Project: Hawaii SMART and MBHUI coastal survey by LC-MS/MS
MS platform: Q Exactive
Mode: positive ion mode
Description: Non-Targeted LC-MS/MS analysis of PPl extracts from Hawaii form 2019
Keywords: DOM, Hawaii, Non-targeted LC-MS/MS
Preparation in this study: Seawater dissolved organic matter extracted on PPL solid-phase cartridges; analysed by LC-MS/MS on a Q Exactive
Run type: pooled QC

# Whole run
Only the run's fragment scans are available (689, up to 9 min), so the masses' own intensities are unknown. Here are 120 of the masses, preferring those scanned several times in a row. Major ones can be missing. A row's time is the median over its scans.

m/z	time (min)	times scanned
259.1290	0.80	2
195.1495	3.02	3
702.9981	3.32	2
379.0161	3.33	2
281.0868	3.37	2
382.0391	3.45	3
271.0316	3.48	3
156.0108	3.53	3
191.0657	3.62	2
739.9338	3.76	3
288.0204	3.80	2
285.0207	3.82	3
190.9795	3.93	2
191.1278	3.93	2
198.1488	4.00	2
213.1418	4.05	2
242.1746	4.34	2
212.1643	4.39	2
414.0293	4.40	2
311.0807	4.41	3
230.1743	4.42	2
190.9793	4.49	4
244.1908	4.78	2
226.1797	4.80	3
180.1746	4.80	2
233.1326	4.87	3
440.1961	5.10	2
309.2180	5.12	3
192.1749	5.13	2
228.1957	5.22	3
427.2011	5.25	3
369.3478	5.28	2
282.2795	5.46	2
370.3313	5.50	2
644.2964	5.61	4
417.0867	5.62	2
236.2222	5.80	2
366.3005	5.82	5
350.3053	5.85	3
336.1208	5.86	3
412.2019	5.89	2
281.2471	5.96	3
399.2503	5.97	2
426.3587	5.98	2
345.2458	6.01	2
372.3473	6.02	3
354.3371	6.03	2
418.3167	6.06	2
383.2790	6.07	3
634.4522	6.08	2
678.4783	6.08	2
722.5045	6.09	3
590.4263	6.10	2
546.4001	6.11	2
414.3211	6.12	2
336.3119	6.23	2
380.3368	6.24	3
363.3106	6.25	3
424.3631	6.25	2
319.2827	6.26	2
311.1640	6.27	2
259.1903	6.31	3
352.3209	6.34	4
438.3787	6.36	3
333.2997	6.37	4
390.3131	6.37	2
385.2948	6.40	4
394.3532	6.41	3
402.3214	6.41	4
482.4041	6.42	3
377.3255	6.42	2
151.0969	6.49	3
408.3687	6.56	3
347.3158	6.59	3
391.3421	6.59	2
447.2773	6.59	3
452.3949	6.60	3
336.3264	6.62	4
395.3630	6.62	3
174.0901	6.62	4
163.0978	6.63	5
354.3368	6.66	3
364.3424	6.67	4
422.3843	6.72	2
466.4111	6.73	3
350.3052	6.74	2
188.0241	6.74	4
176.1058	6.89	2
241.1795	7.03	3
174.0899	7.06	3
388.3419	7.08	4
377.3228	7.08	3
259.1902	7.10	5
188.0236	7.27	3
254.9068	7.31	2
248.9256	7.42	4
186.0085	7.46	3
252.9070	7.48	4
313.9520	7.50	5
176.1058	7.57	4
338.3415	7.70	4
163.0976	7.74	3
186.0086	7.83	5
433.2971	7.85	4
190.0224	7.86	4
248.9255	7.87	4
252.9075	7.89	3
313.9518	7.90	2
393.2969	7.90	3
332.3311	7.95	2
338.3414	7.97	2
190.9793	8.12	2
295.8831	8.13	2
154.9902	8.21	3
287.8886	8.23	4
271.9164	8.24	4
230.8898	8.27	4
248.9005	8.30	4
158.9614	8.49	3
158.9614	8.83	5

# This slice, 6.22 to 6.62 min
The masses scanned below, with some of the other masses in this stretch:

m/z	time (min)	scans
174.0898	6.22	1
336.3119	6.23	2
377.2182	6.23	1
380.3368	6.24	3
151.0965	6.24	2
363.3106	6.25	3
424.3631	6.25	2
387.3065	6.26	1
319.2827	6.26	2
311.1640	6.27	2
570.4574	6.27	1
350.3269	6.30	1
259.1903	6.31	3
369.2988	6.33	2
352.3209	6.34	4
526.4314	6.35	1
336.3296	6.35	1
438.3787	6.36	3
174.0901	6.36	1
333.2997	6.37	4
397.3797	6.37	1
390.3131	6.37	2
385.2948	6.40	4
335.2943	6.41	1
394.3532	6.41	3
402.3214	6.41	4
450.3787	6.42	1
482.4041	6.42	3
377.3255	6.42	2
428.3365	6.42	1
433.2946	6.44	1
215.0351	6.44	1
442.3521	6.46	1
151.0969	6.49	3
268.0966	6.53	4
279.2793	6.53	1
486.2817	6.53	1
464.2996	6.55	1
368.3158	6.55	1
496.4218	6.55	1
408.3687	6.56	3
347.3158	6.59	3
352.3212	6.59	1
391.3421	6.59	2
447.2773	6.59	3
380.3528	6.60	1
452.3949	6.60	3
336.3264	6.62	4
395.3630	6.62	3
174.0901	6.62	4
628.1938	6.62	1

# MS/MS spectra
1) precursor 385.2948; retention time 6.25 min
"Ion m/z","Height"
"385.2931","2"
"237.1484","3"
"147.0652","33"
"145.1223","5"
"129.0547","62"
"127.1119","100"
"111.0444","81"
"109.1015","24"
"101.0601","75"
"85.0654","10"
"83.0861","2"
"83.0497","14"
Ion formula probably C22H41O5+.
Peaks:
m/z 83.0497 C5H7O+
m/z 85.0654 C5H9O+
m/z 101.0601 C5H9O2+
m/z 109.1015 C8H13+
m/z 111.0444 C6H7O2+
m/z 127.1119 C8H15O+
m/z 129.0547 C6H9O3+
m/z 145.1223 C8H17O2+
m/z 147.0652 C6H11O4+
m/z 385.2931 C22H41O5+ precursor

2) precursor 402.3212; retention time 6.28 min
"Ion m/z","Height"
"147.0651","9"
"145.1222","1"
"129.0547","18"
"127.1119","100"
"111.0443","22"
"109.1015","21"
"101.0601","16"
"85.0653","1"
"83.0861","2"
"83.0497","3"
Ion formula probably C22H44NO5+.
Peaks:
m/z 101.0601 C5H9O2+
m/z 109.1015 C8H13+
m/z 111.0443 C6H7O2+
m/z 127.1119 C8H15O+
m/z 129.0547 C6H9O3+
m/z 147.0651 C6H11O4+

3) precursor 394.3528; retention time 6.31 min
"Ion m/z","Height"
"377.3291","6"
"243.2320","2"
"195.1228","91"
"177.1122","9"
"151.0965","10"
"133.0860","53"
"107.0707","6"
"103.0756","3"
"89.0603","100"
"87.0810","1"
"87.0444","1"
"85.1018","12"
C21H48NO5+; most likely C21H44O5 as [M+NH4]+. No structure assigned. Class: Organooxygen compounds.
Peaks:
m/z 85.1018 C6H13+
m/z 107.0707 C4H11O3+
m/z 151.0965 C6H15O4+
m/z 195.1228 C8H19O5+
Chance of each structure for C21H44O5 [M+NH4]+:
2-[2-[2-(2-tridecoxyethoxy)ethoxy]ethoxy]ethanol, CCCCCCCCCCCCCOCCOCCOCCOCCO: 0.13
2-[2-[2-(2-tridecan-7-yloxyethoxy)ethoxy]ethoxy]ethanol, CCCCCCC(CCCCCC)OCCOCCOCCOCCO: 0.06
CCCCCCCCCCCC(C)OCCOCCOCCOCCO (in silico): 0.04
none of these: 0.77

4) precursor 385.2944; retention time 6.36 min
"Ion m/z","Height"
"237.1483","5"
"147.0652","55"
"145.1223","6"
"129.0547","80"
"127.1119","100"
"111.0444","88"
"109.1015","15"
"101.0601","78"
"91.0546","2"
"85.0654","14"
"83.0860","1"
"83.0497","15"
Ion formula probably C22H41O5+.
Peaks:
m/z 83.0497 C5H7O+
m/z 85.0654 C5H9O+
m/z 101.0601 C5H9O2+
m/z 109.1015 C8H13+
m/z 111.0444 C6H7O2+
m/z 127.1119 C8H15O+
m/z 129.0547 C6H9O3+
m/z 145.1223 C8H17O2+
m/z 147.0652 C6H11O4+

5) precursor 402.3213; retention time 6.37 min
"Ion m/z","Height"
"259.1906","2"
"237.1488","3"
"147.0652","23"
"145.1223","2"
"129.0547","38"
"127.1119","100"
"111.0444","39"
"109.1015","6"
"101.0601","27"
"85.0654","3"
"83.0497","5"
Composition C22H44NO5+; not identified further.
Peaks:
m/z 83.0497 C5H7O+
m/z 101.0601 C5H9O2+
m/z 109.1015 C8H13+
m/z 111.0444 C6H7O2+
m/z 127.1119 C8H15O+
m/z 129.0547 C6H9O3+
m/z 147.0652 C6H11O4+

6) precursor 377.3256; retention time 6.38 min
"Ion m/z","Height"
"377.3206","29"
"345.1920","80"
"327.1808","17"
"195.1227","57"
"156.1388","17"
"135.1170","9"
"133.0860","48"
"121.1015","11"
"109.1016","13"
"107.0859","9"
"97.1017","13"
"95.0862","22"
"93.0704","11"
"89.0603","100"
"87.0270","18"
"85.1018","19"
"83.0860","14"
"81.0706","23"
Appears at about the same time as scan 3, and together they fit one molecule, C21H44O5, as [M+NH4]+ there and [M+H]+ here. [M+H]+ of C21H44O5; a weak lead is 2-[2-[2-(2-tridecoxyethoxy)ethoxy]ethoxy]ethanol, CCCCCCCCCCCCCOCCOCCOCCOCCO or something close to it.
Peaks:
m/z 81.0706 C6H9+
m/z 83.0860 C6H11+
m/z 85.1018 C6H13+
m/z 93.0704 C7H9+
m/z 95.0862 C7H11+
m/z 97.1017 C7H13+
m/z 107.0859 C8H11+
m/z 109.1016 C8H13+
m/z 121.1015 C9H13+
m/z 135.1170 C10H15+
m/z 195.1227 C8H19O5+

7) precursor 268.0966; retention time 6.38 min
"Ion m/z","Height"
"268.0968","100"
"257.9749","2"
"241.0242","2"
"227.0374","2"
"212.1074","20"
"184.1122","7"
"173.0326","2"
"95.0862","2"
Composition C16H14NO3+; not identified further. Class: Coumarins and derivatives.
Peaks:
m/z 184.1122 C13H14N+ (C3O3 lost)
m/z 212.1074 C14H14NO+ (C2O2 lost)
m/z 268.0968 C16H14NO3+ precursor

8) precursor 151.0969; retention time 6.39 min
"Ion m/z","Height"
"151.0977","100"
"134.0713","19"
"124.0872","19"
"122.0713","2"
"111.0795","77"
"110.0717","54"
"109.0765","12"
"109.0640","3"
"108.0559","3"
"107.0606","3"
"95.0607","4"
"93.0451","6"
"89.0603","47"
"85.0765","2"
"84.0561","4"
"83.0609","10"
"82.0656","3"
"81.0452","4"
Ion formula probably C6H15O4+. A better scan would help confirm this.

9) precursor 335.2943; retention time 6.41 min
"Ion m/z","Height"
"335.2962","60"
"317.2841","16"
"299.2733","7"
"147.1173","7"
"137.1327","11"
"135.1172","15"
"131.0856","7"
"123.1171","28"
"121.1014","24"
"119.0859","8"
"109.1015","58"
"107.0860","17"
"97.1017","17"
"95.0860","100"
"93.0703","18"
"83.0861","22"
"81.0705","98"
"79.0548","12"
Composition C22H39O2+; not identified further.
Peaks:
m/z 79.0548 C6H7+
m/z 81.0705 C6H9+
m/z 83.0861 C6H11+
m/z 93.0703 C7H9+
m/z 95.0860 C7H11+
m/z 97.1017 C7H13+
m/z 107.0860 C8H11+
m/z 109.1015 C8H13+
m/z 119.0859 C9H11+
m/z 121.1014 C9H13+
m/z 123.1171 C9H15+
m/z 131.0856 C10H11+
m/z 135.1172 C10H15+
m/z 137.1327 C10H17+
m/z 147.1173 C11H15+
m/z 299.2733 C22H35+ (2 H2O lost)
m/z 317.2841 C22H37O+ (H2O lost)
m/z 335.2962 C22H39O2+ precursor

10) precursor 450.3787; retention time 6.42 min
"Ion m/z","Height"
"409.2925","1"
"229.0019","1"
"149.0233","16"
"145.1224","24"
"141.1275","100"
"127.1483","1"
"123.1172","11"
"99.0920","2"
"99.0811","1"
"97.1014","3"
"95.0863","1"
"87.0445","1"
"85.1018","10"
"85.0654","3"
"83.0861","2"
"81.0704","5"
Formula only (level 4): C24H48O6, [M+NH4]+.
Peaks:
m/z 81.0704 C6H9+
m/z 85.1018 C6H13+
m/z 123.1172 C9H15+
m/z 141.1275 C9H17O+
m/z 145.1224 C8H17O2+

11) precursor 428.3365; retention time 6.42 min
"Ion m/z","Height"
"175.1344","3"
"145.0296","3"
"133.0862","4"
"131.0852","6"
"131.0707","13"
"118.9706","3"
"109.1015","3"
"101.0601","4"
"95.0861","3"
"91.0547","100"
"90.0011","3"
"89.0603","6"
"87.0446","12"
Formula C24H45NO5 ([M+H]+), rings plus double bonds: 3. No structure assigned.
Peaks:
m/z 87.0446 C4H7O2+
m/z 91.0547 C7H7+
m/z 101.0601 C5H9O2+
m/z 131.0707 C6H11O3+
m/z 131.0852 C10H11+

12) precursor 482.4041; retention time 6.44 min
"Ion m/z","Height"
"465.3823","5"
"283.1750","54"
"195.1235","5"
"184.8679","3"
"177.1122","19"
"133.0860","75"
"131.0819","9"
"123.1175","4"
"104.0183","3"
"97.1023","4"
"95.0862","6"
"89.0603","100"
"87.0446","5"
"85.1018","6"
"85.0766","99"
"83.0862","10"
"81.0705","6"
C25H56NO7+; most likely C25H52O7 as [M+NH4]+. No structure assigned.
Peaks:
m/z 81.0705 C6H9+
m/z 83.0862 C6H11+
m/z 85.1018 C6H13+
m/z 87.0446 C4H7O2+
m/z 95.0862 C7H11+
m/z 123.1175 C9H15+
m/z 195.1235 C8H19O5+
m/z 283.1750 C12H27O7+

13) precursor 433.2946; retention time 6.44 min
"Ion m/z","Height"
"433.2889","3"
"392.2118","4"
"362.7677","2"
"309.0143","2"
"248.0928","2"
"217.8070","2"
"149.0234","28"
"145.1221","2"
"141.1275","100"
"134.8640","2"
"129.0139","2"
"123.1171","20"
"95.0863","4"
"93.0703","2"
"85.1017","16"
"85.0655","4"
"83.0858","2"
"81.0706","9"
C26H41O5+; most likely C26H40O5 as [M+H]+. No structure assigned.
Peaks:
m/z 81.0706 C6H9+
m/z 85.1017 C6H13+
m/z 123.1171 C9H15+
m/z 141.1275 C9H17O+
m/z 149.0234 C8H5O3+

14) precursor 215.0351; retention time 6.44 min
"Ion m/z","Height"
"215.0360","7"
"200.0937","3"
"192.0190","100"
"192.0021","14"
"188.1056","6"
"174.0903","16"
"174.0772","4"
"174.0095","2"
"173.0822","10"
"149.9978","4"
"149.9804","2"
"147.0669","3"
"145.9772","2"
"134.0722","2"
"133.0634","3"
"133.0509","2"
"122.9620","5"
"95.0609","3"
Likely iron adduct ion: FeC6H13N3O2+.

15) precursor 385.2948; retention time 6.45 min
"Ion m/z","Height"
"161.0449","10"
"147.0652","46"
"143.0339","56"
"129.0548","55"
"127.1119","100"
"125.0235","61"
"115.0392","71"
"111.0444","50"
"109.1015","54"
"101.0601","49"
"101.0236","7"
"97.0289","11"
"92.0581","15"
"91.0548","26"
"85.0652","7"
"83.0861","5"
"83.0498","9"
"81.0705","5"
C22H41O5+; most likely C22H40O5 as [M+H]+. No structure assigned.
Peaks:
m/z 81.0705 C6H9+
m/z 83.0498 C5H7O+
m/z 83.0861 C6H11+
m/z 85.0652 C5H9O+
m/z 91.0548 C7H7+
m/z 97.0289 C5H5O2+
m/z 101.0236 C4H5O3+
m/z 101.0601 C5H9O2+
m/z 109.1015 C8H13+
m/z 111.0444 C6H7O2+
m/z 115.0392 C5H7O3+
m/z 125.0235 C6H5O3+
m/z 127.1119 C8H15O+
m/z 129.0548 C6H9O3+
m/z 143.0339 C6H7O4+
m/z 147.0652 C6H11O4+
m/z 161.0449 C6H9O5+

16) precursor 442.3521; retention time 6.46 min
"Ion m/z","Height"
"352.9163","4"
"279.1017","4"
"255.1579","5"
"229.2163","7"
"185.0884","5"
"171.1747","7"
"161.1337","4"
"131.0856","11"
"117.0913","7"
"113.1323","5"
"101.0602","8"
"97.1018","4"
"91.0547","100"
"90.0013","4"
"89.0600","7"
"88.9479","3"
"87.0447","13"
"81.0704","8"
Ion formula probably C25H48NO5+.
Peaks:
m/z 81.0704 C6H9+
m/z 87.0447 C4H7O2+
m/z 91.0547 C7H7+
m/z 97.1018 C7H13+
m/z 101.0602 C5H9O2+
m/z 113.1323 C8H17+
m/z 117.0913 C6H13O2+
m/z 131.0856 C10H11+
m/z 161.1337 C12H17+
m/z 171.1747 C11H23O+
m/z 229.2163 C14H29O2+

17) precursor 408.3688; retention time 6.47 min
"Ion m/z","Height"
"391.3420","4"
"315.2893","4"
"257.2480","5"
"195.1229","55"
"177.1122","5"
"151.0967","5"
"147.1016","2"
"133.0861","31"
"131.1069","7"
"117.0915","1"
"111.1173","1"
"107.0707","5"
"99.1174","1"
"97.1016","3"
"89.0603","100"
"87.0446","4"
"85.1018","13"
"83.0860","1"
[M+NH4]+ of C22H46O5; a weak lead is 2-[2-[2-(2-tetradecoxyethoxy)ethoxy]ethoxy]ethanol, CCCCCCCCCCCCCCOCCOCCOCCOCCO or something close to it.
Peaks:
m/z 85.1018 C6H13+
m/z 87.0446 C4H7O2+
m/z 107.0707 C4H11O3+
m/z 131.1069 C7H15O2+
m/z 151.0967 C6H15O4+
m/z 195.1229 C8H19O5+

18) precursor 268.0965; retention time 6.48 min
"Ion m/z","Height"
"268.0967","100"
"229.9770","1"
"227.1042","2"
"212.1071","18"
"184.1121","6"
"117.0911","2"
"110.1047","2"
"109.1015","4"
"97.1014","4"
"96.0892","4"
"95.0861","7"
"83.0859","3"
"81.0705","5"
Composition C16H14NO3+; not identified further. Class: Coumarins and derivatives.
Peaks:
m/z 81.0705 C6H9+
m/z 184.1121 C13H14N+ (C3O3 lost)
m/z 212.1071 C14H14NO+ (C2O2 lost)
m/z 268.0967 C16H14NO3+ precursor

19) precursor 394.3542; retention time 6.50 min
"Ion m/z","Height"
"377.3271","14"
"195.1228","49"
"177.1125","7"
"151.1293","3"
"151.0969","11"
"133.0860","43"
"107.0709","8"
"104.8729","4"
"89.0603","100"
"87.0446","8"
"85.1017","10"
Elutes with scan 6, and the two masses fit one molecule, C21H44O5, as [M+H]+ there and [M+NH4]+ here. So this ion is probably C21H48NO5+.
Peaks:
m/z 85.1017 C6H13+
m/z 87.0446 C4H7O2+
m/z 107.0709 C4H11O3+
m/z 151.0969 C6H15O4+
m/z 195.1228 C8H19O5+
m/z 377.3271 C21H45O5+ (NH3 lost)
Chance of each structure for C21H44O5 [M+NH4]+:
2-[2-[2-(2-tridecoxyethoxy)ethoxy]ethoxy]ethanol, CCCCCCCCCCCCCOCCOCCOCCOCCO: 0.13
2-[2-[2-(2-tridecan-7-yloxyethoxy)ethoxy]ethoxy]ethanol, CCCCCCC(CCCCCC)OCCOCCOCCOCCO: 0.06
CCCCCCCCCCCC(C)OCCOCCOCCOCCO (in silico): 0.04
none of these: 0.77

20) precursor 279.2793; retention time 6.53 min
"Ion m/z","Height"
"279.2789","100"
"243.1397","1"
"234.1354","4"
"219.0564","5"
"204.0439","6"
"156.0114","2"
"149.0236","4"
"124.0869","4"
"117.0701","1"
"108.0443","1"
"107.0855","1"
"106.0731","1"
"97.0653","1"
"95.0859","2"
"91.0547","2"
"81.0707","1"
By mass alone: 107.0855 C8H11+, 95.0859 C7H11+.

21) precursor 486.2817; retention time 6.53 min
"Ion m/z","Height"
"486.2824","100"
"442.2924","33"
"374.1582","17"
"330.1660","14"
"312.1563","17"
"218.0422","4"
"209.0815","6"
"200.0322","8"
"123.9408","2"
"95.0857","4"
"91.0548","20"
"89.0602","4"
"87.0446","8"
Neutral losses: CO2 to 442.2924. By mass alone: 95.0857 C7H11+, 91.0548 C7H7+, 89.0602 C4H9O2+, 87.0446 C4H7O2+. Often a marker: 91.0548 (benzyl or tropylium); isomers are possible.

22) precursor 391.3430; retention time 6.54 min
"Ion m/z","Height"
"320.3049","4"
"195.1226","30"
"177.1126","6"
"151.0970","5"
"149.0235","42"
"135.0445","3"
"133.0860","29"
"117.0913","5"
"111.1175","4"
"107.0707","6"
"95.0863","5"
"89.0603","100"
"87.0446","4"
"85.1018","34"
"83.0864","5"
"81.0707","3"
Comes out with scan 17, and together they fit one molecule, C22H46O5, as [M+NH4]+ there and [M+H]+ here. [M+H]+ of C22H46O5; a weak lead is 2-[2-[2-(2-tetradecoxyethoxy)ethoxy]ethoxy]ethanol, CCCCCCCCCCCCCCOCCOCCOCCOCCO or something close to it.
Peaks:
m/z 83.0864 C6H11+
m/z 85.1018 C6H13+
m/z 87.0446 C4H7O2+
m/z 95.0863 C7H11+
m/z 107.0707 C4H11O3+
m/z 117.0913 C6H13O2+
m/z 151.0970 C6H15O4+
m/z 195.1226 C8H19O5+

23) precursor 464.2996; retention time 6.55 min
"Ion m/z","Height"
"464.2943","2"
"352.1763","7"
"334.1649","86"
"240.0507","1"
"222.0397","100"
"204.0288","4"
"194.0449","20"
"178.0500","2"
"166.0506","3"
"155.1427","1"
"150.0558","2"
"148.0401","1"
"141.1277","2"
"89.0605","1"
Candidate ion formulas, none certain: C26H42NO6+ 0.60. If C26H42NO6+: fragments: 352.1763 C18H26NO6+, 334.1649 C18H24NO5+, 222.0397 C10H8NO5+, 194.0449 C9H8NO4+.

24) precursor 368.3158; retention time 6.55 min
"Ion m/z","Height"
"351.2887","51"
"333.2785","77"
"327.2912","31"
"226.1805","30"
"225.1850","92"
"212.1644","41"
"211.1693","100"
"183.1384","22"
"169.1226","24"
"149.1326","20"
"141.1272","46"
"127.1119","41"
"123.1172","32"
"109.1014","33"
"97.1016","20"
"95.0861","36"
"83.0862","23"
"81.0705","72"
Composition C22H42NO3+; not identified further.
Peaks:
m/z 81.0705 C6H9+
m/z 83.0862 C6H11+
m/z 95.0861 C7H11+
m/z 97.1016 C7H13+
m/z 109.1014 C8H13+
m/z 123.1172 C9H15+
m/z 127.1119 C8H15O+
m/z 141.1272 C9H17O+
m/z 149.1326 C11H17+
m/z 169.1226 C10H17O2+
m/z 183.1384 C11H19O2+
m/z 211.1693 C13H23O2+
m/z 212.1644 C12H22NO2+
m/z 225.1850 C14H25O2+
m/z 226.1805 C13H24NO2+
m/z 327.2912 C20H39O3+ (C2H3N lost)

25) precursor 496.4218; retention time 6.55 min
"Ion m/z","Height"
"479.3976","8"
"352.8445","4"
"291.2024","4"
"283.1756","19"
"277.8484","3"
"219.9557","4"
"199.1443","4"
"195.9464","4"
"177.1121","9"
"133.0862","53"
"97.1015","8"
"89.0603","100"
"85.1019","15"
[M+NH4]+ of C26H54O7; a weak lead is 3,6,9,12,15,18-Hexaoxadotriacontan-1-ol, CCCCCCCCCCCCCCOCCOCCOCCOCCOCCOCCO or something close to it. Class: Organooxygen compounds.
Peaks:
m/z 85.1019 C6H13+
m/z 97.1015 C7H13+
m/z 283.1756 C12H27O7+

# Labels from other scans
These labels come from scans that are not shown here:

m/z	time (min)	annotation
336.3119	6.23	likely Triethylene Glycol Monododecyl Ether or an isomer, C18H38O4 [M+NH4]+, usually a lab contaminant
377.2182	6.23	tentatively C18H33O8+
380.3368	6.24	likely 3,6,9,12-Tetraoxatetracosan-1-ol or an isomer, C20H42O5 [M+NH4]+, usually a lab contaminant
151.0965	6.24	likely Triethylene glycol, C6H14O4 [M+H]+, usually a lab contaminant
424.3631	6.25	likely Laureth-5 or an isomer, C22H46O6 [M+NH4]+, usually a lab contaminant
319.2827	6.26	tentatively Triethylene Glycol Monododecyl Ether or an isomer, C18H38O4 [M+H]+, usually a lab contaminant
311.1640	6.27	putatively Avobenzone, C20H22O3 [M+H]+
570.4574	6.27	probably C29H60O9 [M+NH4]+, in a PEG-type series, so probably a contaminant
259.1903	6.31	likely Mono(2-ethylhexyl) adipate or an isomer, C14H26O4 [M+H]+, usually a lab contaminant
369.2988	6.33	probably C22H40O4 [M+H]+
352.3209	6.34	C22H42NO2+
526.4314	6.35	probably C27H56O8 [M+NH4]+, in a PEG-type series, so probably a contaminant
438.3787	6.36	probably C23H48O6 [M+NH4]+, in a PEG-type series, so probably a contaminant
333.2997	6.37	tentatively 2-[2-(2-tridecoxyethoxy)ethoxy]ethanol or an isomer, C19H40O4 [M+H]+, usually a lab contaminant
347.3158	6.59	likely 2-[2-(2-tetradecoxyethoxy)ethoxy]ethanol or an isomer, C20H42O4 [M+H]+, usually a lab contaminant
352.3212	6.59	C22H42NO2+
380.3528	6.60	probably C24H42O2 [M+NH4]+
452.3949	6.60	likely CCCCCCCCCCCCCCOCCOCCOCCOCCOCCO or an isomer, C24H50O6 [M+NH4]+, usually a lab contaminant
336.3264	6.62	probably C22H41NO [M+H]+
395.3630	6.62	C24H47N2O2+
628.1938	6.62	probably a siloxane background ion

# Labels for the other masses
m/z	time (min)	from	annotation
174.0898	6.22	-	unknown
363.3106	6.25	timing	probably [M+H]+ of the molecule that gives 380.3368 (likely 3,6,9,12-Tetraoxatetracosan-1-ol or an isomer), usually a lab contaminant
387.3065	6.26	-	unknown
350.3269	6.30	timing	probably [M+NH4]+ of the molecule that gives 333.2997 (tentatively 2-[2-(2-tridecoxyethoxy)ethoxy]ethanol or an isomer), usually a lab contaminant
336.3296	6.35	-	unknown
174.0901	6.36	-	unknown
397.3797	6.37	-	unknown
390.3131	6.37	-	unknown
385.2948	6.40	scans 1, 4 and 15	probably C22H40O5 [M+H]+
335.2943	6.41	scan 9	C22H39O2+
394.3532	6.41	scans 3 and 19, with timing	probably [M+NH4]+ of the molecule that gives 377.3255 (C21H44O5), usually a lab contaminant
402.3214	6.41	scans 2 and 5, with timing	probably [M+NH4]+ of the molecule that gives 385.2948 (C22H40O5)
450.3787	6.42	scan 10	probably C24H48O6 [M+NH4]+
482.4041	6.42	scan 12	probably C25H52O7 [M+NH4]+, in a PEG-type series, so probably a contaminant
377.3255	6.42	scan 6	tentatively 2-[2-[2-(2-tridecoxyethoxy)ethoxy]ethoxy]ethanol or an isomer, C21H44O5 [M+H]+, usually a lab contaminant
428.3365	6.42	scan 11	probably C24H45NO5 [M+H]+
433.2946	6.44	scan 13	probably C26H40O5 [M+H]+
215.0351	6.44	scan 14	probably an iron adduct ion
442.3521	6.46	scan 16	tentatively C25H48NO5+
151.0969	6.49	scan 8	tentatively C6H15O4+
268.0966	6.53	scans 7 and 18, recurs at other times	C16H14NO3+ (perhaps background, or a peak's tail)
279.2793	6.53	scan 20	unknown
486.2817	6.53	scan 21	unknown
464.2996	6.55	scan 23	unknown
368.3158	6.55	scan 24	C22H42NO3+
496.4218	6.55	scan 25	tentatively 3,6,9,12,15,18-Hexaoxadotriacontan-1-ol or an isomer, C26H54O7 [M+NH4]+, usually a lab contaminant
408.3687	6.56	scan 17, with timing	probably [M+NH4]+ of the molecule that gives 391.3421 (C22H46O5), usually a lab contaminant
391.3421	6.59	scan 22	tentatively 2-[2-[2-(2-tetradecoxyethoxy)ethoxy]ethoxy]ethanol or an isomer, C22H46O5 [M+H]+, usually a lab contaminant
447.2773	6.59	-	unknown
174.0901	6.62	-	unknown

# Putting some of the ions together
- At 6.24 min, 2 masses probably come from one molecule, likely 3,6,9,12-Tetraoxatetracosan-1-ol or an isomer (C20H42O5), usually a lab contaminant: 380.3368 [M+NH4]+ and 363.3106 [M+H]+.
- At 6.37 min, 2 masses probably come from one molecule, tentatively 2-[2-(2-tridecoxyethoxy)ethoxy]ethanol or an isomer (C19H40O4), usually a lab contaminant: 333.2997 [M+H]+ and 350.3269 [M+NH4]+.
- At 6.40 min, 2 masses probably come from one molecule, C22H40O5: 385.2948 [M+H]+ and 402.3214 [M+NH4]+.
- At 6.42 min, 2 masses probably come from one molecule, tentatively 2-[2-[2-(2-tridecoxyethoxy)ethoxy]ethoxy]ethanol or an isomer (C21H44O5), usually a lab contaminant: 377.3255 [M+H]+ and 394.3532 [M+NH4]+.
- At 6.59 min, 2 masses probably come from one molecule, tentatively 2-[2-[2-(2-tetradecoxyethoxy)ethoxy]ethoxy]ethanol or an isomer (C22H46O5), usually a lab contaminant: 391.3421 [M+H]+ and 408.3687 [M+NH4]+.